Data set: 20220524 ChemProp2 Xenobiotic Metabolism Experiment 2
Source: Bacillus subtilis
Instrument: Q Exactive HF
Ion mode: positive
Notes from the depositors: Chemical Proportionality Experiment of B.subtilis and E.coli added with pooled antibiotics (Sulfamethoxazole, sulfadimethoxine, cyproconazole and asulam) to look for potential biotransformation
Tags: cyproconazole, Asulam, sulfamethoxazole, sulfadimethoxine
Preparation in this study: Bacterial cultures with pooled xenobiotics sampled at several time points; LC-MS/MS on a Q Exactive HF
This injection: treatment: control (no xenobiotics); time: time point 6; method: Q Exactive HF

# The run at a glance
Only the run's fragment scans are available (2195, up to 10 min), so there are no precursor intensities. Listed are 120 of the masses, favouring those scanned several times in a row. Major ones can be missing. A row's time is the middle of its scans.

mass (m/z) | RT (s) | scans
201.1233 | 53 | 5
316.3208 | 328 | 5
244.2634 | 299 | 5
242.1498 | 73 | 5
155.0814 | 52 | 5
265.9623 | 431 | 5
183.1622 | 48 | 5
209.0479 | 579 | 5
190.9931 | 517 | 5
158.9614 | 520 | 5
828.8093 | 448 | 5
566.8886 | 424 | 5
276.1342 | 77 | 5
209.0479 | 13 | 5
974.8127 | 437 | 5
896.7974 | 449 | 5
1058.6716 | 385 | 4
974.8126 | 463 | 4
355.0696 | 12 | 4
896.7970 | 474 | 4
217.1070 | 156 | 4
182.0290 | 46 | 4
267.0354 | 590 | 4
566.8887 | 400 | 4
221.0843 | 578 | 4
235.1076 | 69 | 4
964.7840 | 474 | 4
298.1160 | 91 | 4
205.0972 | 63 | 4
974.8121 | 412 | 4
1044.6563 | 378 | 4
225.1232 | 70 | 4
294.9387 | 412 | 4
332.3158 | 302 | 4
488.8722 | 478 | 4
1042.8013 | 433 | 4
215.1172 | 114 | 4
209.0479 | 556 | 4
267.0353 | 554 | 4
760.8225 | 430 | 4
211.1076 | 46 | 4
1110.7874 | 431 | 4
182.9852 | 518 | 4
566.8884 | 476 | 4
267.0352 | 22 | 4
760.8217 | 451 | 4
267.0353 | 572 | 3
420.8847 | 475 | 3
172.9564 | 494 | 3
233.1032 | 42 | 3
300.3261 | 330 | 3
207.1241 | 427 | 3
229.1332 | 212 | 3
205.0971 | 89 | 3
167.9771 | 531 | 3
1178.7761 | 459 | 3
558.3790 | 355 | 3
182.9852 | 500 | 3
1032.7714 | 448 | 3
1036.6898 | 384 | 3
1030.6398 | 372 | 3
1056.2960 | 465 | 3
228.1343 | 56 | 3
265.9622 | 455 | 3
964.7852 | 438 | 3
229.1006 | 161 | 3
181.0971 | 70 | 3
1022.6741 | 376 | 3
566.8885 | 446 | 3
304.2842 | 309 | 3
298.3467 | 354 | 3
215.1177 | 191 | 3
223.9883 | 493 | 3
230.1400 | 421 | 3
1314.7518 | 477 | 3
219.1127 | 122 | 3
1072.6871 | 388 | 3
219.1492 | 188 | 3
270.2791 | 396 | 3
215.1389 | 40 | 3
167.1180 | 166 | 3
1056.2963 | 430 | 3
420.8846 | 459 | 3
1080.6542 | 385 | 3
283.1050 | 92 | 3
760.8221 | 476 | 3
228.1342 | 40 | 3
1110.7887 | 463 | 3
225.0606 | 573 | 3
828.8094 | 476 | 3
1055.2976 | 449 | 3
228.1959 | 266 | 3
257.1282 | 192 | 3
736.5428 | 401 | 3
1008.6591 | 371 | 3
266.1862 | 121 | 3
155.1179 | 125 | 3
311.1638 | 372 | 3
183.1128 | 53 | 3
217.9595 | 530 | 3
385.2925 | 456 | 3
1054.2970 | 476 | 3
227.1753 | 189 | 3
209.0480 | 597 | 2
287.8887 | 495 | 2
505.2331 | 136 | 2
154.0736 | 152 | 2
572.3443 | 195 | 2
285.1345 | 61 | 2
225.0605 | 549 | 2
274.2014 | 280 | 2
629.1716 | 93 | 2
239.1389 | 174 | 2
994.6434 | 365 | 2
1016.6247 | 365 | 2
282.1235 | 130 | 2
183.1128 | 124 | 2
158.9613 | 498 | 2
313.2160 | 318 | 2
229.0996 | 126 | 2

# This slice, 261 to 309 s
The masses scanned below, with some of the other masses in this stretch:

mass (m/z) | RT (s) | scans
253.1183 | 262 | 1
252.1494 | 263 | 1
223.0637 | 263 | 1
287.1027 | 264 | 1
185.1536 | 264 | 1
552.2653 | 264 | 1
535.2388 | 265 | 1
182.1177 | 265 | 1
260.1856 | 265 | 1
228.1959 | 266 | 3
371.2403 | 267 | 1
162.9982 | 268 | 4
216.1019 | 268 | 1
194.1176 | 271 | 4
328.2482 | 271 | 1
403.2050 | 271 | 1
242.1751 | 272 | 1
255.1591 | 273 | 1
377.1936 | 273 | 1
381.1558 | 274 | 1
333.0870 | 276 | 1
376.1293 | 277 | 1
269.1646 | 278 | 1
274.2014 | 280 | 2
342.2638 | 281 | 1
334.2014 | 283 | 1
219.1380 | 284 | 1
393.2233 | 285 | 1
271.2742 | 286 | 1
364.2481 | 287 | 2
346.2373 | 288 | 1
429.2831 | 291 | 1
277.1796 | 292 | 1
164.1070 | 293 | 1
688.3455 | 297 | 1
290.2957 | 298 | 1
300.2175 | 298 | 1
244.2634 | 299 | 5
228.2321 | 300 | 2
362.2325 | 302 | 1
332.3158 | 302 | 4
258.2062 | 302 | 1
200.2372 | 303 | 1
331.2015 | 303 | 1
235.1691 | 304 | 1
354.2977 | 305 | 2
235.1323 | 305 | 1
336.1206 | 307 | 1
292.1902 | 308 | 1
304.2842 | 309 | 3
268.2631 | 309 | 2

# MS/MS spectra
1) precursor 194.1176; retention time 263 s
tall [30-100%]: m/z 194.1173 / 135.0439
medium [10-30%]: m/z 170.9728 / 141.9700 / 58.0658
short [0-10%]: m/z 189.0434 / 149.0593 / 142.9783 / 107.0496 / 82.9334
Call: Tentatively (4-carboxyphenyl)methyl-trimethylazanium, C[N+](C)(C)Cc1ccc(C(=O)O)cc1 (C11H16NO2, [M]+).
Annotated peaks: 58.0658 = C3H8N+ | 107.0496 = C7H7O+ | 135.0439 = C8H7O2+ | 149.0593 = C9H9O2+ | 194.1173 = precursor
Ranked candidates for C11H16NO2 [M]+: (4-carboxyphenyl)methyl-trimethylazanium, C[N+](C)(C)Cc1ccc(C(=O)O)cc1, p=55% | (3-carboxyphenyl)methyl-trimethylazanium, C[N+](C)(C)Cc1cccc(C(=O)O)c1, p=6% | other, p=39%

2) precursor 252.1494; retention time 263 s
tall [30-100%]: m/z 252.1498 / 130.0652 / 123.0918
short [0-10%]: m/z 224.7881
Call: Ion C16H18N3+, likely [M+H]+ of C16H17N3; structure open. Class: Indoles and derivatives.
Annotated peaks: 123.0918 = C7H11N2+ | 130.0652 = C9H8N+ | 252.1498 = precursor

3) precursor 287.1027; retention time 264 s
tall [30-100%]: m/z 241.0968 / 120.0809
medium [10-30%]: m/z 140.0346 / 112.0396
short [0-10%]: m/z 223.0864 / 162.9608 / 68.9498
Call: Tentatively O=C(NC(Cc1ccccc1)C(=O)O)c1ncccc1O (C15H14N2O4, [M+H]+). Class: Carboxylic acids and derivatives.
Annotated peaks: 112.0396 = C5H6NO2+ | 120.0809 = C8H10N+ | 140.0346 = C6H6NO3+ | 223.0864 = C14H11N2O+ | 241.0968 = C14H13N2O2+
Ranked candidates for C15H14N2O4 [M+H]+: O=C(NC(Cc1ccccc1)C(=O)O)c1ncccc1O, p=69% | other, p=31%

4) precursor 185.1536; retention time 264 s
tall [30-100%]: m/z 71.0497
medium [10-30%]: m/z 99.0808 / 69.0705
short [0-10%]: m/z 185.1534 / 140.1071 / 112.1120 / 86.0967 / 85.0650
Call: A weak lead: FA 11:1, C11H20O2, [M+H]+.
Annotated peaks: 69.0705 = C5H9+ | 71.0497 = C4H7O+ | 85.0650 = C5H9O+ | 99.0808 = C6H11O+ | 185.1534 = precursor

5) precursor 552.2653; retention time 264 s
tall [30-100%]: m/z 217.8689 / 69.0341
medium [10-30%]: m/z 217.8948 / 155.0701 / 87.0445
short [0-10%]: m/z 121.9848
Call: [M+NH4]+ of C24H38O13, probably CC(O)CC(=O)OC(C)CC(=O)OC(C)CC(=O)OC(C)CC(=O)OC(C)CC(=O)OC(C)CC(=O)O.
Annotated peaks: 69.0341 = C4H5O+ | 87.0445 = C4H7O2+ | 155.0701 = C8H11O3+
Ranked candidates for C24H38O13 [M+NH4]+: CC(O)CC(=O)OC(C)CC(=O)OC(C)CC(=O)OC(C)CC(=O)OC(C)CC(=O)OC(C)CC(=O)O, p=75% | other, p=25%

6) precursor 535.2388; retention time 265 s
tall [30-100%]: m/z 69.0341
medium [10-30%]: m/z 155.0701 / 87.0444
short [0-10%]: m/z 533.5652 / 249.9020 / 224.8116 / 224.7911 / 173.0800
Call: Appears at about the same time as scan 5, and together they fit one molecule, C24H38O13, as [M+NH4]+ there and [M+H]+ here. [M+H]+ of C24H38O13, probably CC(O)CC(=O)OC(C)CC(=O)OC(C)CC(=O)OC(C)CC(=O)OC(C)CC(=O)OC(C)CC(=O)O.
Annotated peaks: 69.0341 = C4H5O+ | 87.0444 = C4H7O2+ | 155.0701 = C8H11O3+ | 173.0800 = C8H13O4+
Ranked candidates for C24H38O13 [M+H]+: CC(O)CC(=O)OC(C)CC(=O)OC(C)CC(=O)OC(C)CC(=O)OC(C)CC(=O)OC(C)CC(=O)O, p=73% | other, p=27%

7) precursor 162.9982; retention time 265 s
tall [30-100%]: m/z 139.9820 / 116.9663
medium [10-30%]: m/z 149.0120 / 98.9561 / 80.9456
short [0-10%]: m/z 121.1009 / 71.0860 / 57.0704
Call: Likely inorganic or metal-containing ion.

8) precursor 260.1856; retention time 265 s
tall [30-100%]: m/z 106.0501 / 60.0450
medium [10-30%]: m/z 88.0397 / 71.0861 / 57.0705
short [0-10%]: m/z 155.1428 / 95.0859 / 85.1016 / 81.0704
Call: Level 2: Ser-C10:0 | C13H25NO4 | [M+H]+ | CCCCCCCCCC(=O)NC(CO)C(=O)O.
Annotated peaks: 57.0705 = C4H9+ (*CCCC) | 60.0450 = C2H6NO+ | 71.0861 = C5H11+ (*CCCCC) | 81.0704 = C6H9+ | 85.1016 = C6H13+ (*CCCCCC) | 88.0397 = C3H6NO2+ | 95.0859 = C7H11+ | 106.0501 = C3H8NO3+ | 155.1428 = C10H19O+ (*C(=O)CCCCCCCCC)

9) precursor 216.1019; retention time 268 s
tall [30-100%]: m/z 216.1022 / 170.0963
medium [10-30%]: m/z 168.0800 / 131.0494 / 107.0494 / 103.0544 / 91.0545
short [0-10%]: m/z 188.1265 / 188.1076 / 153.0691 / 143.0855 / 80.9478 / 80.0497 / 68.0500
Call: Neutral formula C13H13NO2 ([M+H]+); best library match 3-phenyl-2-pyrrolylpropanoic acid, SMILES O=C(O)C(Cc1ccccc1)n1cccc1. (Phenylpropanoids and polyketides / Phenylpropanoic acids).
Annotated peaks: 68.0500 = C4H6N+ (*n1cccc1) | 80.0497 = C5H6N+ | 91.0545 = C7H7+ benzyl/tropylium | 103.0544 = C8H7+ | 107.0494 = C7H7O+ | 131.0494 = C9H7O+ | 143.0855 = C11H11+ | 153.0691 = C12H9+ | 168.0800 = C12H10N+ | 170.0963 = C12H12N+ | 188.1076 = C12H14NO+ | 216.1022 = precursor

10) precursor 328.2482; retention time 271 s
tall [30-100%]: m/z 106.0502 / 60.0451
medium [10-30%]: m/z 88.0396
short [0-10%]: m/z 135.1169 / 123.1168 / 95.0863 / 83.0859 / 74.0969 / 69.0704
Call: Ion C18H34NO4+, likely [M+H]+ of C18H33NO4; structure open. Class: Carboxylic acids and derivatives.
Annotated peaks: 60.0451 = C2H6NO+ | 69.0704 = C5H9+ | 74.0969 = C4H12N+ | 83.0859 = C6H11+ | 88.0396 = C3H6NO2+ | 95.0863 = C7H11+ | 106.0502 = C3H8NO3+ | 123.1168 = C9H15+ | 135.1169 = C10H15+

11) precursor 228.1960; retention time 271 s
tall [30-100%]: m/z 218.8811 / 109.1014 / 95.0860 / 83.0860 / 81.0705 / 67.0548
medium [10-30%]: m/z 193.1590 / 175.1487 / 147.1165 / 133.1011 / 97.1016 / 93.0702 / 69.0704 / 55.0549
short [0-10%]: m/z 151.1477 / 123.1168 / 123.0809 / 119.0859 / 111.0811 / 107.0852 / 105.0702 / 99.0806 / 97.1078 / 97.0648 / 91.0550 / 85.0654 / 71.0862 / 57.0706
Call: The ion is C13H26NO2+.
Annotated peaks: 55.0549 = C4H7+ | 57.0706 = C4H9+ | 67.0548 = C5H7+ | 69.0704 = C5H9+ | 71.0862 = C5H11+ | 81.0705 = C6H9+ | 83.0860 = C6H11+ | 85.0654 = C5H9O+ | 91.0550 = C7H7+ | 93.0702 = C7H9+ | 95.0860 = C7H11+ | 97.0648 = C6H9O+ | 97.1016 = C7H13+ | 99.0806 = C6H11O+ | 105.0702 = C8H9+ | 107.0852 = C8H11+ | 109.1014 = C8H13+ | 111.0811 = C7H11O+ | 119.0859 = C9H11+ | 123.0809 = C8H11O+ | 123.1168 = C9H15+ | 133.1011 = C10H13+ | 147.1165 = C11H15+ | 151.1477 = C11H19+ | 175.1487 = C13H19+ | 193.1590 = C13H21O+

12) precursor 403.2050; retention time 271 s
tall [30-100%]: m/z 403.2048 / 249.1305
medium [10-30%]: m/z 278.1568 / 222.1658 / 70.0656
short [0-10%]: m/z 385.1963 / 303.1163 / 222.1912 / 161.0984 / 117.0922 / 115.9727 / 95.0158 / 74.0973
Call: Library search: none. Formula candidates: C22H31N2O3S+ 0.45. Low-mass fragments fit 70.0656 C4H8N+. Commonly read as 70.0656 (proline immonium), though other structures fit.

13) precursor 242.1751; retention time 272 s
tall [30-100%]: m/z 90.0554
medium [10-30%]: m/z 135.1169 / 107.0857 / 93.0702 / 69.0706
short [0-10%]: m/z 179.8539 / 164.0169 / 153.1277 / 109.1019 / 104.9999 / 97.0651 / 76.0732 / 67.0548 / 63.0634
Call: A weak lead: FA 10:1 amide of alanine, C13H23NO3, [M+H]+.
Annotated peaks: 67.0548 = C5H7+ | 69.0706 = C5H9+ | 90.0554 = C3H8NO2+ | 93.0702 = C7H9+ | 97.0651 = C6H9O+ | 107.0857 = C8H11+ | 109.1019 = C8H13+ | 135.1169 = C10H15+ | 153.1277 = C10H17O+

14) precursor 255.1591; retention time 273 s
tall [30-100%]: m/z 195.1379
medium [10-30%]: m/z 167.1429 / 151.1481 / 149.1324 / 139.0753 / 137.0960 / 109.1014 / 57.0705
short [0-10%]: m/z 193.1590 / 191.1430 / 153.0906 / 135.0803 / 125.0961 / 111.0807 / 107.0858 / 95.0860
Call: The ion is C14H23O4+.
Annotated peaks: 57.0705 = C4H9+ | 95.0860 = C7H11+ | 107.0858 = C8H11+ | 109.1014 = C8H13+ | 111.0807 = C7H11O+ | 125.0961 = C8H13O+ | 135.0803 = C9H11O+ | 137.0960 = C9H13O+ | 139.0753 = C8H11O2+ | 149.1324 = C11H17+ | 151.1481 = C11H19+ | 153.0906 = C9H13O2+ | 167.1429 = C11H19O+ | 191.1430 = C13H19O+ | 193.1590 = C13H21O+ | 195.1379 = C12H19O2+

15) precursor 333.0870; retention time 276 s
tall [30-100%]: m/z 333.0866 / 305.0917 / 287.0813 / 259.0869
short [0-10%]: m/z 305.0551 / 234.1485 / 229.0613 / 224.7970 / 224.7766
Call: Ion C19H13N2O4+, likely [M+H]+ of C19H12N2O4; structure open. Class: Harmala alkaloids.
Annotated peaks: 229.0613 = C12H9N2O3+ | 259.0869 = C17H11N2O+ | 287.0813 = C18H11N2O2+ | 305.0551 = C17H9N2O4+ | 305.0917 = C18H13N2O3+ | 333.0866 = precursor
Ranked candidates for C19H12N2O4 [M+H]+: O=C(O)c1cc2c([nH]c3ccccc32)c(C(=O)c2ccc(O)cc2)n1 (in silico), p=18% | other, p=82%

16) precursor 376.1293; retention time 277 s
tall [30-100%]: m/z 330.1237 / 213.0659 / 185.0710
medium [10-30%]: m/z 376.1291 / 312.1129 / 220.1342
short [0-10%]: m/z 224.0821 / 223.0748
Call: Ion C21H18N3O4+, likely [M+H]+ of C21H17N3O4; structure open.
Annotated peaks: 185.0710 = C11H9N2O+ | 213.0659 = C12H9N2O2+ | 223.0748 = C15H11O2+ | 224.0821 = C13H10N3O+ | 312.1129 = C20H14N3O+ | 330.1237 = C20H16N3O2+ | 376.1291 = precursor
Ranked candidates for C21H17N3O4 [M+H]+: O=C(NC(Cc1ccc(O)cc1)C(=O)O)c1nccc2c1[nH]c1ccccc12 (in silico), p=16% | O=C(NC(Cc1ccc(O)cc1)C(=O)O)c1cc2c(cn1)[nH]c1ccccc12, p=11% | other, p=73%

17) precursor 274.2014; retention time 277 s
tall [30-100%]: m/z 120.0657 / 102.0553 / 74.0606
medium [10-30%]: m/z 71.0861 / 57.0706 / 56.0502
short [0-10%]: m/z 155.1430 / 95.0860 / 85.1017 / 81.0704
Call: Ion C14H28NO4+, likely [M+H]+ of C14H27NO4; structure open. Class: Carboxylic acids and derivatives.
Annotated peaks: 56.0502 = C3H6N+ | 57.0706 = C4H9+ | 71.0861 = C5H11+ | 74.0606 = C3H8NO+ | 81.0704 = C6H9+ | 85.1017 = C6H13+ | 95.0860 = C7H11+ | 102.0553 = C4H8NO2+ | 120.0657 = C4H10NO3+ | 155.1430 = C10H19O+
Ranked candidates for C14H27NO4 [M+H]+: Thr-C10:0, CCCCCCCCCC(=O)NC(C(=O)O)C(C)O (in silico), p=11% | other, p=89%

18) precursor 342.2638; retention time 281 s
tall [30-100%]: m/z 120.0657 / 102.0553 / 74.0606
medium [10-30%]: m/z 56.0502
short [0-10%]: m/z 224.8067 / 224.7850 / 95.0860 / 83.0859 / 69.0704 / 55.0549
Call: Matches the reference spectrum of FA 15:1 amide of threonine: C19H35NO4, ion [M+H]+. Compound class: N-acyl amide.
Annotated peaks: 55.0549 = C4H7+ | 56.0502 = C3H6N+ | 69.0704 = C5H9+ | 74.0606 = C3H8NO+ | 83.0859 = C6H11+ | 95.0860 = C7H11+ | 102.0553 = C4H8NO2+ | 120.0657 = C4H10NO3+

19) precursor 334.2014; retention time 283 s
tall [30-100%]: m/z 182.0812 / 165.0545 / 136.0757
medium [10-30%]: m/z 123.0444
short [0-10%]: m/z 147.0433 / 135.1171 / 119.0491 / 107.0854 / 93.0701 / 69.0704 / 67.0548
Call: Ion C19H28NO4+, likely [M+H]+ of C19H27NO4; structure open. Class: Carboxylic acids and derivatives.
Annotated peaks: 67.0548 = C5H7+ | 69.0704 = C5H9+ | 93.0701 = C7H9+ | 107.0854 = C8H11+ | 119.0491 = C8H7O+ | 123.0444 = C7H7O2+ | 135.1171 = C10H15+ | 136.0757 = C8H10NO+ | 147.0433 = C9H7O2+ | 165.0545 = C9H9O3+ | 182.0812 = C9H12NO3+

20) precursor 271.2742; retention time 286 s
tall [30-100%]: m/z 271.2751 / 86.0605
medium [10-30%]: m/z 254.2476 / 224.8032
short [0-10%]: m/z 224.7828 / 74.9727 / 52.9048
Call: The ion is C16H35N2O+.
Annotated peaks: 86.0605 = C4H8NO+ | 254.2476 = C16H32NO+ | 271.2751 = precursor

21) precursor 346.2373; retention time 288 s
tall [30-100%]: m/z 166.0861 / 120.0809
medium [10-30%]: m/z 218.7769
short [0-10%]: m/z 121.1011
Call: The ion is C21H32NO3+. Class: Carboxylic acids and derivatives.
Annotated peaks: 120.0809 = C8H10N+ | 121.1011 = C9H13+ | 166.0861 = C9H12NO2+

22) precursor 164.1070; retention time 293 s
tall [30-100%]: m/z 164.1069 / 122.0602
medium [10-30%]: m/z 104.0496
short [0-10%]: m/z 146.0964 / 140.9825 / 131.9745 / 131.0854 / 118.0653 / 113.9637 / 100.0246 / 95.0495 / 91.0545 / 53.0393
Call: Ion C10H14NO+, likely [M+H]+ of C10H13NO; structure open.
Annotated peaks: 53.0393 = C4H5+ | 91.0545 = C7H7+ | 95.0495 = C6H7O+ | 104.0496 = C7H6N+ | 118.0653 = C8H8N+ | 122.0602 = C7H8NO+ | 146.0964 = C10H12N+ | 164.1069 = precursor

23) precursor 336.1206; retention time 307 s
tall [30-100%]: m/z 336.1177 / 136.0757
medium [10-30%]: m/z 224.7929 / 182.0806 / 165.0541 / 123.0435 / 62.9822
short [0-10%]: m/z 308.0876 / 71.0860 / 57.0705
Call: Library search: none. No confident formula. Low-mass fragments fit 136.0757 C8H10NO+, 71.0860 C5H11+, 57.0705 C4H9+. Commonly read as 136.0757 (tyrosine immonium), though other structures fit.

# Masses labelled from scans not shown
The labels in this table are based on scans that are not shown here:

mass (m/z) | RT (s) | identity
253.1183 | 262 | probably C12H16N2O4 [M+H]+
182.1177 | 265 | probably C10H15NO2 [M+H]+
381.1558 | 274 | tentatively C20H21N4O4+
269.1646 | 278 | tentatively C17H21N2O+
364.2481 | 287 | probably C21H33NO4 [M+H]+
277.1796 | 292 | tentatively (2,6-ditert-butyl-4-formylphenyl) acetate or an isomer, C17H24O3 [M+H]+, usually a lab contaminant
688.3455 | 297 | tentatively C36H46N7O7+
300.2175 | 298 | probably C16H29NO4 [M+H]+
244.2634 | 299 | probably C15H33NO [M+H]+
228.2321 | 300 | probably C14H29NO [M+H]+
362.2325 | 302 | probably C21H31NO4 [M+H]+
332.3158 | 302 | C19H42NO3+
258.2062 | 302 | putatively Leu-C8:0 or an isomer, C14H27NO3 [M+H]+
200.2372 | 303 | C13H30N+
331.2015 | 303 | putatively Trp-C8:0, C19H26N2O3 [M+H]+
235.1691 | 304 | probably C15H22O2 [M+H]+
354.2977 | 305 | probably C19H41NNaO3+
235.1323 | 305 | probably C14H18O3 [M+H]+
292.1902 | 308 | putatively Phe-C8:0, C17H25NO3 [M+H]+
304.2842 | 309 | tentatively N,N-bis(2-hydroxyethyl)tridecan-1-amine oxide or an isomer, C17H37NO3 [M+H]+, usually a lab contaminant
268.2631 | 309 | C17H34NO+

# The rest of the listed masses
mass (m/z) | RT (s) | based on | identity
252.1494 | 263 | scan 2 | probably C16H17N3 [M+H]+
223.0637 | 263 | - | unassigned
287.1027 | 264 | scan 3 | tentatively O=C(NC(Cc1ccccc1)C(=O)O)c1ncccc1O, C15H14N2O4 [M+H]+
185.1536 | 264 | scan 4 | tentatively FA 11:1, C11H20O2 [M+H]+
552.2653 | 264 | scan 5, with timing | probably [M+NH4]+ of the molecule that gives 535.2388 (C24H38O13), usually a lab contaminant
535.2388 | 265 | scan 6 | likely CC(O)CC(=O)OC(C)CC(=O)OC(C)CC(=O)OC(C)CC(=O)OC(C)CC(=O)OC(C)CC(=O)O, C24H38O13 [M+H]+, usually a lab contaminant
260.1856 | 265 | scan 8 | putatively Ser-C10:0, C13H25NO4 [M+H]+
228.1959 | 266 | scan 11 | C13H26NO2+
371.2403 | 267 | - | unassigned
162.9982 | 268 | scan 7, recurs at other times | probably an inorganic or metal-containing ion (perhaps background, or a peak's tail)
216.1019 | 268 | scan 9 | putatively 3-phenyl-2-pyrrolylpropanoic acid, C13H13NO2 [M+H]+
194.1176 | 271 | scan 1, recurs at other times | tentatively (4-carboxyphenyl)methyl-trimethylazanium, C11H16NO2 [M]+, usually a lab contaminant (perhaps background, or a peak's tail)
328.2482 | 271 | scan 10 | probably C18H33NO4 [M+H]+
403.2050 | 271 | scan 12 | unassigned
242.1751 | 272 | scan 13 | tentatively FA 10:1 amide of alanine, C13H23NO3 [M+H]+
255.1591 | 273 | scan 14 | C14H23O4+
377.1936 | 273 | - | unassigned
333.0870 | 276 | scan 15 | probably C19H12N2O4 [M+H]+
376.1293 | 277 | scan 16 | probably C21H17N3O4 [M+H]+
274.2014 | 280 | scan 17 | probably C14H27NO4 [M+H]+
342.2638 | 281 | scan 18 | putatively FA 15:1 amide of threonine, C19H35NO4 [M+H]+
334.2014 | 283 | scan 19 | probably C19H27NO4 [M+H]+
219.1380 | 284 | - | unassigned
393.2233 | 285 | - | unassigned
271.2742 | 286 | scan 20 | C16H35N2O+
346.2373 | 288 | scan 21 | C21H32NO3+
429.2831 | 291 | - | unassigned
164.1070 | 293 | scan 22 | probably C10H13NO [M+H]+
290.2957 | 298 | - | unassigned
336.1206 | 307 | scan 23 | unassigned

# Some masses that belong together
- At 265 s, 2 masses probably come from one molecule, likely CC(O)CC(=O)OC(C)CC(=O)OC(C)CC(=O)OC(C)CC(=O)OC(C)CC(=O)OC(C)CC(=O)O (C24H38O13), usually a lab contaminant: 535.2388 [M+H]+ and 552.2653 [M+NH4]+.